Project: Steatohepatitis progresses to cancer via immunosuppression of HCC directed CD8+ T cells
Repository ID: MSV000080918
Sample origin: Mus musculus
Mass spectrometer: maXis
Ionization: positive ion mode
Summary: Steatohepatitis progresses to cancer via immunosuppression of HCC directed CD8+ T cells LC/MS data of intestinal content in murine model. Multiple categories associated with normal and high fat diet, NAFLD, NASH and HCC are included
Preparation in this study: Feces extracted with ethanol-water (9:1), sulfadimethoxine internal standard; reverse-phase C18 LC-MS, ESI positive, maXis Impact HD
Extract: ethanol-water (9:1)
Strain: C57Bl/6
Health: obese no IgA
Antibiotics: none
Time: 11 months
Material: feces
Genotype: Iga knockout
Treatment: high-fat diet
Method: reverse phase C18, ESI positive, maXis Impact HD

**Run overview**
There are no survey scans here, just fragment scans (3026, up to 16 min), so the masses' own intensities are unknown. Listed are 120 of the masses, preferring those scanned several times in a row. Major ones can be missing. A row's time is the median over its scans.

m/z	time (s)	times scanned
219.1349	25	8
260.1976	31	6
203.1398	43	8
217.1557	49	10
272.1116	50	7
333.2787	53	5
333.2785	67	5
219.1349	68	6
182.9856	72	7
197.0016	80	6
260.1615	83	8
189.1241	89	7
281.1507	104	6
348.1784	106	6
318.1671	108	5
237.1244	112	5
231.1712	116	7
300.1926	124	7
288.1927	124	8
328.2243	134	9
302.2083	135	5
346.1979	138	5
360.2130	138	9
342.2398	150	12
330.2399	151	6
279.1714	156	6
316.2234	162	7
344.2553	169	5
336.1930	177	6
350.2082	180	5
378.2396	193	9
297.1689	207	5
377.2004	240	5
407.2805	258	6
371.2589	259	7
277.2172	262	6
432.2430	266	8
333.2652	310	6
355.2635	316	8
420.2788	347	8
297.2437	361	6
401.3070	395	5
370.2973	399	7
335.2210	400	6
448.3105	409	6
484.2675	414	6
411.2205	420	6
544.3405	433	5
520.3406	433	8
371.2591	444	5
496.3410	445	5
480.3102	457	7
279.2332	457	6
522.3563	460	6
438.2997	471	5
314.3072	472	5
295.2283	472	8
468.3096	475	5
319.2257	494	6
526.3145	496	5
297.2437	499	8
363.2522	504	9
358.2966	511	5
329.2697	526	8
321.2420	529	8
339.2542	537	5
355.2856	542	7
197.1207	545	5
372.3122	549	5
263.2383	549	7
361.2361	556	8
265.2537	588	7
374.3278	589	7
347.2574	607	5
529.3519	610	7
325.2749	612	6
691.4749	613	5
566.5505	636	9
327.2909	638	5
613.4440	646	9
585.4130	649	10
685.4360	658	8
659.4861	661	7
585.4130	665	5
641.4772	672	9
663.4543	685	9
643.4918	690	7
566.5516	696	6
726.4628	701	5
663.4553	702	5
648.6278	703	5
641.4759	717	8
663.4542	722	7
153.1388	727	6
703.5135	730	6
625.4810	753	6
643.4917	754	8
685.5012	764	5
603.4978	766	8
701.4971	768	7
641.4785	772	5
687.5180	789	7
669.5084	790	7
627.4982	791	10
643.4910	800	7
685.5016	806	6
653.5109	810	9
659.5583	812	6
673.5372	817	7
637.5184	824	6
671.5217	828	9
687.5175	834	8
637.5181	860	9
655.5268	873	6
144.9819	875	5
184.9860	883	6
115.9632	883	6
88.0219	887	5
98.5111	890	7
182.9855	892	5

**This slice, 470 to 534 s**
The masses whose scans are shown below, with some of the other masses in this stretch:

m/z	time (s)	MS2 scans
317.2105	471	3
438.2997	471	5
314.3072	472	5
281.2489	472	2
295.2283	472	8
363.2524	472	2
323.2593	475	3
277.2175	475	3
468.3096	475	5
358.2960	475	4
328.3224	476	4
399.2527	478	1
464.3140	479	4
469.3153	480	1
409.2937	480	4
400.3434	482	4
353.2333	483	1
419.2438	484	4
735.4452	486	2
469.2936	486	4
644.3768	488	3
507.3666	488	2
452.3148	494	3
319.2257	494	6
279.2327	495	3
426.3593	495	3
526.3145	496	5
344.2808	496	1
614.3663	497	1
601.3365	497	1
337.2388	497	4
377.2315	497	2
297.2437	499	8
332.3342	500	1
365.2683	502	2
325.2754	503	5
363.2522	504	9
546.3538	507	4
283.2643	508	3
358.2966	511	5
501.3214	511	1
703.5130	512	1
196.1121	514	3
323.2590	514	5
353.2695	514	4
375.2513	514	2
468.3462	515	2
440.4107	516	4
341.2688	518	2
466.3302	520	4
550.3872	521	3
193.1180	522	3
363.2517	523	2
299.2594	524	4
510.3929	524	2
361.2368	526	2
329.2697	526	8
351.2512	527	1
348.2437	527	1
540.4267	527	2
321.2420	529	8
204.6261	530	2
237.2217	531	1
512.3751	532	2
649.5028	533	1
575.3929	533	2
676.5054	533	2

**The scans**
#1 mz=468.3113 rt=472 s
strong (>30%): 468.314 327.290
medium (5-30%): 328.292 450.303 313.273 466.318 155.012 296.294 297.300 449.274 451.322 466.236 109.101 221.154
Formula candidates: C29H42NO4+ 0.92. Under C29H42NO4+: assigned ions: 450.303 C29H40NO3+, 313.273 C19H37O3+, 221.154 C14H21O2+, 109.101 C8H13+. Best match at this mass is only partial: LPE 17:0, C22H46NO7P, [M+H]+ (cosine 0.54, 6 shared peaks).

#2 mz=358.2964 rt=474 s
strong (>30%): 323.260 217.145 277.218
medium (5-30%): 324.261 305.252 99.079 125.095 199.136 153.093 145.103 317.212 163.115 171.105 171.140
Losses from the precursor: H2O + NH3 to 323.260. Formula candidates: C20H40NO4+ 0.76. If right, neutral C20H39NO4, [M+H]+. Under C20H40NO4+: assigned ions: 323.260 C20H35O3+, 277.218 C18H29O2+, 125.095 C8H13O+. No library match.

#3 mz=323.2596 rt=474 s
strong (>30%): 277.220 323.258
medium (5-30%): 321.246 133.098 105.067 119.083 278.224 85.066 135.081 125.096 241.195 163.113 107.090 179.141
Best ion formula, uncertain: C20H35O3+. Much of the strong signal is not assigned to this ion.

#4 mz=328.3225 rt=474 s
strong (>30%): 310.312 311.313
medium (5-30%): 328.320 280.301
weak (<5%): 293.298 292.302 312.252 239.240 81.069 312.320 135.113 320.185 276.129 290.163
C20H42NO2+; most likely C20H41NO2 as [M+H]+. No structure assigned. Estimated probability 0.82.
Candidates for C20H41NO2 [M+H]+, with the chance of each:
0.16 N,N-Dimethylsphingosine, CCCCCCCCCCCCCC=CC(O)C(CO)N(C)C
0.05 2-(methylamino)nonadec-4-ene-1,3-diol, CCCCCCCCCCCCCCC=CC(O)C(CO)NC
0.79 not listed
Annotated peaks:
280.301 C19H38N+ (CH4O2 lost)
292.302 C20H38N+ (2 H2O lost)
310.312 C20H40NO+ (H2O lost)
328.320 C20H42NO2+ precursor

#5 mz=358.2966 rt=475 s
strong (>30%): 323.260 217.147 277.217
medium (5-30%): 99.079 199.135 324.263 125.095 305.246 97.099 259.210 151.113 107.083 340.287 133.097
Losses from the precursor: H2O + NH3 to 323.260. Formula candidates: C20H40NO4+ 0.93. If right, neutral C20H39NO4, [M+H]+. Under C20H40NO4+: assigned product ions: 323.260 C20H35O3+, 305.246 C20H33O2+, 277.217 C18H29O2+, 151.113 C10H15O+, 125.095 C8H13O+, 99.079 C6H11O+. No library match.

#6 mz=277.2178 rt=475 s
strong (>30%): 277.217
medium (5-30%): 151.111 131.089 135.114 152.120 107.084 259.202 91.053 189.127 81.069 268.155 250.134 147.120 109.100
Composition C18H29O2+; not identified further.

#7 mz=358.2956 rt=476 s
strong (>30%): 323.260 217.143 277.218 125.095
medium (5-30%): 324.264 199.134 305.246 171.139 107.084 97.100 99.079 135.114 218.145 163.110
C20H40NO4+; most likely C20H36O4 as [M+NH4]+. No structure assigned. Estimated probability 0.86.
Annotated peaks:
97.100 C7H13+
171.139 C10H19O2+ (C10H21NO2 lost)
199.134 C11H19O3+ (C9H21NO lost)
217.143 C11H21O4+ (C9H19N lost)
277.218 C18H29O2+
305.246 C20H33O2+ (2 H2O + NH3 lost)
323.260 C20H35O3+ (H2O + NH3 lost)

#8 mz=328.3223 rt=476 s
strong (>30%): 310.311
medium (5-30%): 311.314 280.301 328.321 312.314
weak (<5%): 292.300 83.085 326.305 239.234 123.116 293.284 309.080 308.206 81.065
C20H42NO2+; most likely C20H41NO2 as [M+H]+. No structure assigned. Estimated probability 0.82.
Candidates for C20H41NO2 [M+H]+, with the chance of each:
0.15 N,N-Dimethylsphingosine, CCCCCCCCCCCCCC=CC(O)C(CO)N(C)C
0.03 2-(methylamino)nonadec-4-ene-1,3-diol, CCCCCCCCCCCCCCC=CC(O)C(CO)NC
0.82 not listed
Annotated peaks:
280.301 C19H38N+ (CH4O2 lost)
292.300 C20H38N+ (2 H2O lost)
310.311 C20H40NO+ (H2O lost)
328.321 C20H42NO2+ precursor

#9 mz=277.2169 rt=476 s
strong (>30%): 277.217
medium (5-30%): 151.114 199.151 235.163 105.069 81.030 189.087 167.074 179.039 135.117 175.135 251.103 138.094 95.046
Best ion formula, uncertain: C18H29O2+.

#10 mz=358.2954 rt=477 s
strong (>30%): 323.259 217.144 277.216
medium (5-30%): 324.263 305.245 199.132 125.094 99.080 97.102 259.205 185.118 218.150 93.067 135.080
Composition C20H40NO4+; not identified further. Estimated probability 0.96.
Annotated peaks:
97.102 C7H13+
99.080 C6H11O+
135.080 C9H11O+
185.118 C10H17O3+ (C10H23NO lost)
199.132 C11H19O3+ (C9H21NO lost)
217.144 C11H21O4+ (C9H19N lost)
259.205 C18H27O+
277.216 C18H29O2+
323.259 C20H35O3+ (H2O + NH3 lost)

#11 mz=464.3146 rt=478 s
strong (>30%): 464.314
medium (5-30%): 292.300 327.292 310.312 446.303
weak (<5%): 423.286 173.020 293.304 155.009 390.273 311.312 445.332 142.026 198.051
A weak lead: LPE O-18:2, C23H46NO6P, [M+H]+. Estimated probability 0.55.
Annotated peaks:
142.026 C2H9NO4P+
155.009 C3H8O5P+
173.020 C3H10O6P+
292.300 C20H38N+ (C3H9O6P lost)
310.312 C20H40NO+ (C3H7O5P lost)
327.292 C20H39O3+ (C3H8NO3P lost)
423.286 C21H44O6P+ (C2H3N lost)
446.303 C23H45NO5P+ (H2O lost)
464.314 C23H47NO6P+ precursor

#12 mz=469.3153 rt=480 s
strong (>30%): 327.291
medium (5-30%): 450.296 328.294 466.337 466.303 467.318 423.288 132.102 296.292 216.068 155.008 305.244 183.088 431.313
Best ion formula, uncertain: C22H47NO7P+. The selected precursor is its M+1 isotope peak. Estimated probability 0.74.

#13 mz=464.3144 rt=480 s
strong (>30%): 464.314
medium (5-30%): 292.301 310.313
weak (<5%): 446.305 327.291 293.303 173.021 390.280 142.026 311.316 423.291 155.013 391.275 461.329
A weak lead: LPE O-18:2, C23H46NO6P, [M+H]+. Estimated probability 0.55.
Annotated peaks:
142.026 C2H9NO4P+
173.021 C3H10O6P+
292.301 C20H38N+ (C3H9O6P lost)
310.313 C20H40NO+ (C3H7O5P lost)
327.291 C20H39O3+ (C3H8NO3P lost)
446.305 C23H45NO5P+ (H2O lost)
464.314 C23H47NO6P+ precursor

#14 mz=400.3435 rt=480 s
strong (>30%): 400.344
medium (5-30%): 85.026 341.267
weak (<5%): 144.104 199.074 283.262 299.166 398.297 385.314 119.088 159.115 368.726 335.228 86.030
Composition C23H46NO4+; not identified further.

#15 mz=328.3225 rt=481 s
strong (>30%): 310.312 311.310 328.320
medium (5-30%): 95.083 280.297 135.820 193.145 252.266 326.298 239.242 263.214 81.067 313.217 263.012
Composition C20H42NO2+; not identified further. Much of the strong signal is not assigned to this ion.

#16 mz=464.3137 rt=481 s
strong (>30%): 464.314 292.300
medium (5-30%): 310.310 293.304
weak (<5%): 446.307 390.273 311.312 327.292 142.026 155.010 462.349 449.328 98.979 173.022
A weak lead: LPE O-18:2, C23H46NO6P, [M+H]+. A better scan would help confirm this. Estimated probability 0.54.
Annotated peaks:
142.026 C2H9NO4P+
292.300 C20H38N+ (C3H9O6P lost)
310.310 C20H40NO+ (C3H7O5P lost)
464.314 C23H47NO6P+ precursor

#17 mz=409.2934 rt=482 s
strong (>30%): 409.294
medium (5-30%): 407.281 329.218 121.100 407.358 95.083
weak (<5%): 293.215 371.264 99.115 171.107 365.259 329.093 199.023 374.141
No formula scored well. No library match.

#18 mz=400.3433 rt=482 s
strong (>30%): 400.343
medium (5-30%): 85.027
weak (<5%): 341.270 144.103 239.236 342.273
Composition C23H46NO4+; not identified further. A better scan would help confirm this.

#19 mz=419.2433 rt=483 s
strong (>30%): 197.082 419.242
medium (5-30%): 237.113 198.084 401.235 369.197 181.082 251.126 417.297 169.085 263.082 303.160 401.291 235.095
Best ion formula, uncertain: C24H35O6+.

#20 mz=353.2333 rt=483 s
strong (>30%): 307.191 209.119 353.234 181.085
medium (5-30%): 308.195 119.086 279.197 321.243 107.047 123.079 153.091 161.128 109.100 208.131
C20H33O5+; most likely C20H32O5 as [M+H]+. No structure assigned. Estimated probability 0.75.
Annotated peaks:
119.086 C9H11+
153.091 C9H13O2+
181.085 C10H13O3+ (C10H20O2 lost)
209.119 C12H17O3+ (C8H16O2 lost)
279.197 C17H27O3+ (C3H6O2 lost)
307.191 C18H27O4+ (C2H6O lost)
353.234 C20H33O5+ precursor

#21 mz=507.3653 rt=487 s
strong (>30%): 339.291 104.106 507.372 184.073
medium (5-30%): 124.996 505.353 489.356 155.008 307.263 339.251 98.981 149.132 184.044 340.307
Fragments with one fitting formula: 149.132 C11H17+, 104.106 C5H14NO+. Possible markers: 104.106 (choline). No formula scored well. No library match.

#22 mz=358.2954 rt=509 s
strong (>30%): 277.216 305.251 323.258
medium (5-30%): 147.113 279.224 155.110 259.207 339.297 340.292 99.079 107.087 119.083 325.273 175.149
Best ion formula, uncertain: C20H40NO4+. Much of the strong signal is not assigned to this ion.

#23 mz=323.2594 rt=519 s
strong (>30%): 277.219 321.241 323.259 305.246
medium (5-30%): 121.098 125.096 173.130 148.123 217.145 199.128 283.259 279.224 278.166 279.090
Composition C20H35O3+; not identified further. Much of the strong signal is not assigned to this ion.

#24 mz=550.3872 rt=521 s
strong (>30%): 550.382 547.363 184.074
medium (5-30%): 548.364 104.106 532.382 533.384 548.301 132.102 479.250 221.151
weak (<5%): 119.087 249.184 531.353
lysophosphatidylcholine; LPC 20:1; C28H56NO7P; [M+H]+.
Annotated peaks:
104.106 C5H14NO+
119.087 C9H11+
132.102 C6H14NO2+
184.074 C5H15NO4P+
249.184 C16H25O2+
550.382 C28H57NO7P+ precursor

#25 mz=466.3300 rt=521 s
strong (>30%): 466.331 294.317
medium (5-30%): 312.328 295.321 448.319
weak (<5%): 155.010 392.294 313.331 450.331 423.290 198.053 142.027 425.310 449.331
C23H49NO6P+; most likely C23H48NO6P as [M+H]+. No structure assigned. Estimated probability 0.97. Class: Glycerophospholipids.
Candidates for C23H48NO6P [M+H]+, with the chance of each:
0.09 CCCCCCCCC=CCCCCCCCCNCCOP(=O)(O)OCC(O)CO (in silico)
0.91 not listed
Annotated peaks:
142.027 C2H9NO4P+
155.010 C3H8O5P+
198.053 C5H13NO5P+
294.317 C20H40N+ (C3H9O6P lost)
312.328 C20H42NO+ (C3H7O5P lost)
392.294 C20H43NO4P+ (C3H6O2 lost)
448.319 C23H47NO5P+ (H2O lost)
466.331 C23H49NO6P+ precursor

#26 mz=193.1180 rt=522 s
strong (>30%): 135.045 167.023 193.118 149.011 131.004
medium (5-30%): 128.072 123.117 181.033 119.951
Fragments with one fitting formula: 123.117 C9H15+. No formula scored well. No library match.

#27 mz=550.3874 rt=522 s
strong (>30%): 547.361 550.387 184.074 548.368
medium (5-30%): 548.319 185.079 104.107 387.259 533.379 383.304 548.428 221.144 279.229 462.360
lysophosphatidylcholine; LPC 20:1; C28H56NO7P; [M+H]+.
Annotated peaks:
104.107 C5H14NO+
184.074 C5H15NO4P+
462.360 C28H48NO4+
550.387 C28H57NO7P+ precursor

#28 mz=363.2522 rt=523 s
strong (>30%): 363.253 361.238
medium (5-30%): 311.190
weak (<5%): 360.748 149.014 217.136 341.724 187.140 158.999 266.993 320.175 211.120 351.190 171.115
Best ion formula, uncertain: C20H36NaO4+. A better scan would help confirm this.

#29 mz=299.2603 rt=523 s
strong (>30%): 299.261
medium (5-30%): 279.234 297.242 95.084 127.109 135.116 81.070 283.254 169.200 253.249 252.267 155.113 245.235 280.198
Fragments with one fitting formula: 81.070 C6H9+. No formula scored well. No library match.

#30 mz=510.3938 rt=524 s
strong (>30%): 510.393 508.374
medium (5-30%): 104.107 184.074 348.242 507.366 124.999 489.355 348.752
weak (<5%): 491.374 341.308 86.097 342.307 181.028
Composition C26H57NO6P+; not identified further. Estimated probability 1.00. Class: Glycerophospholipids.
Annotated peaks:
86.097 C5H12N+
104.107 C5H14NO+
124.999 C2H6O4P+
184.074 C5H15NO4P+
510.393 C26H57NO6P+ precursor

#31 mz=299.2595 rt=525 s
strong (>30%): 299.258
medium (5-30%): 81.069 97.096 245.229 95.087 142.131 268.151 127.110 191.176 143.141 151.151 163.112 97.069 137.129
Losses from the precursor: 3 H2O to 245.229. Fragments with one fitting formula: 81.069 C6H9+. No formula scored well. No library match.

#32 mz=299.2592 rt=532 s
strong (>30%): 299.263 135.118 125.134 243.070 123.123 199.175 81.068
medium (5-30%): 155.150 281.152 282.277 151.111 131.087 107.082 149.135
Fragments with one fitting formula: 125.134 C9H17+. No formula scored well. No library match.

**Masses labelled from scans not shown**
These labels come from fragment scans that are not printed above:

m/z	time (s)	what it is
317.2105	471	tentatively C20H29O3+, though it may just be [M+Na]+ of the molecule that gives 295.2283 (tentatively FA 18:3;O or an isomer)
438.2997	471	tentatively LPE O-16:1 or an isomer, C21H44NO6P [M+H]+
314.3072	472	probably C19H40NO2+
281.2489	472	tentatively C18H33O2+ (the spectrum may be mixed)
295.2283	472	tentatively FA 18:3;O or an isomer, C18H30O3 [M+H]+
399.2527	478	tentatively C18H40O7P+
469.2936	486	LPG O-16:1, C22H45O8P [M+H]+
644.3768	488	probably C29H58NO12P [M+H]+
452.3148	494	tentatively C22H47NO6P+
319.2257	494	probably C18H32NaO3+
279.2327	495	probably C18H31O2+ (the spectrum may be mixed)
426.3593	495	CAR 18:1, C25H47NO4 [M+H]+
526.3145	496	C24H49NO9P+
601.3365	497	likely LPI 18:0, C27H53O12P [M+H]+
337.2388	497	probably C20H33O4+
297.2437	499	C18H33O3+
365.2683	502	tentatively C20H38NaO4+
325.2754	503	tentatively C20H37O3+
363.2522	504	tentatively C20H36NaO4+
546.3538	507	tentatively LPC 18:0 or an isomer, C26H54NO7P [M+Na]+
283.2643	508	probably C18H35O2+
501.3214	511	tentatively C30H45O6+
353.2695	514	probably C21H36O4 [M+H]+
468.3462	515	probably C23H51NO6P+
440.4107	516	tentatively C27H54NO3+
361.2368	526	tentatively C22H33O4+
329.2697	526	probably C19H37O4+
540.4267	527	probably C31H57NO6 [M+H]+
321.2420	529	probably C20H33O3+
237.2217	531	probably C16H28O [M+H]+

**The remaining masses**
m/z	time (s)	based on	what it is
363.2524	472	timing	probably [M+Na]+ of the molecule that gives 358.2960 (C20H36O4)
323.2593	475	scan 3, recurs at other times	tentatively C20H35O3+ (the spectrum may be mixed) (perhaps background, or a peak's tail)
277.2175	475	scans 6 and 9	probably C18H29O2+
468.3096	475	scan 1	unlabelled
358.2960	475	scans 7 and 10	probably C20H36O4 [M+NH4]+
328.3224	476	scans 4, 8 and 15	probably C20H41NO2 [M+H]+
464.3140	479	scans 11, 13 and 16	tentatively LPE O-18:2, C23H46NO6P [M+H]+
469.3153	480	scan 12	perhaps an isotope peak of C22H47NO7P+
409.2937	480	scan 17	unlabelled
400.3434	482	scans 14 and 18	probably C23H46NO4+
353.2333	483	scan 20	probably C20H32O5 [M+H]+
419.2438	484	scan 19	tentatively C24H35O6+
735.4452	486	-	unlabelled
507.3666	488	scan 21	unlabelled
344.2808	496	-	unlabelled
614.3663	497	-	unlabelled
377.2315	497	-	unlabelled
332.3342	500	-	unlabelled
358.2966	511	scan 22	tentatively C20H40NO4+ (the spectrum may be mixed)
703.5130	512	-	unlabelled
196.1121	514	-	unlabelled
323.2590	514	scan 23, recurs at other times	probably C20H35O3+ (the spectrum may be mixed) (perhaps background, or a peak's tail)
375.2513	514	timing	probably [M+Na]+ of the molecule that gives 353.2695 (C21H36O4)
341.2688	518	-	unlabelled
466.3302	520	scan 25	probably C23H48NO6P [M+H]+
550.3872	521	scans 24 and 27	LPC 20:1, C28H56NO7P [M+H]+
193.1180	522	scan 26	unlabelled
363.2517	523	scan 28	tentatively C20H36NaO4+
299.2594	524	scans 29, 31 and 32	unlabelled
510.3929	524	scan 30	C26H57NO6P+
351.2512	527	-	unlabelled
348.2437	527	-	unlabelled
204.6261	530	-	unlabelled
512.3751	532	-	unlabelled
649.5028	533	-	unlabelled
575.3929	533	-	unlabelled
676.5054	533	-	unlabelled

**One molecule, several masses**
- At 475 s, 2 masses probably come from one molecule, C20H36O4: 358.2960 [M+NH4]+ and 363.2524 [M+Na]+.
- At 514 s, 2 masses probably come from one molecule, C21H36O4: 353.2695 [M+H]+ and 375.2513 [M+Na]+.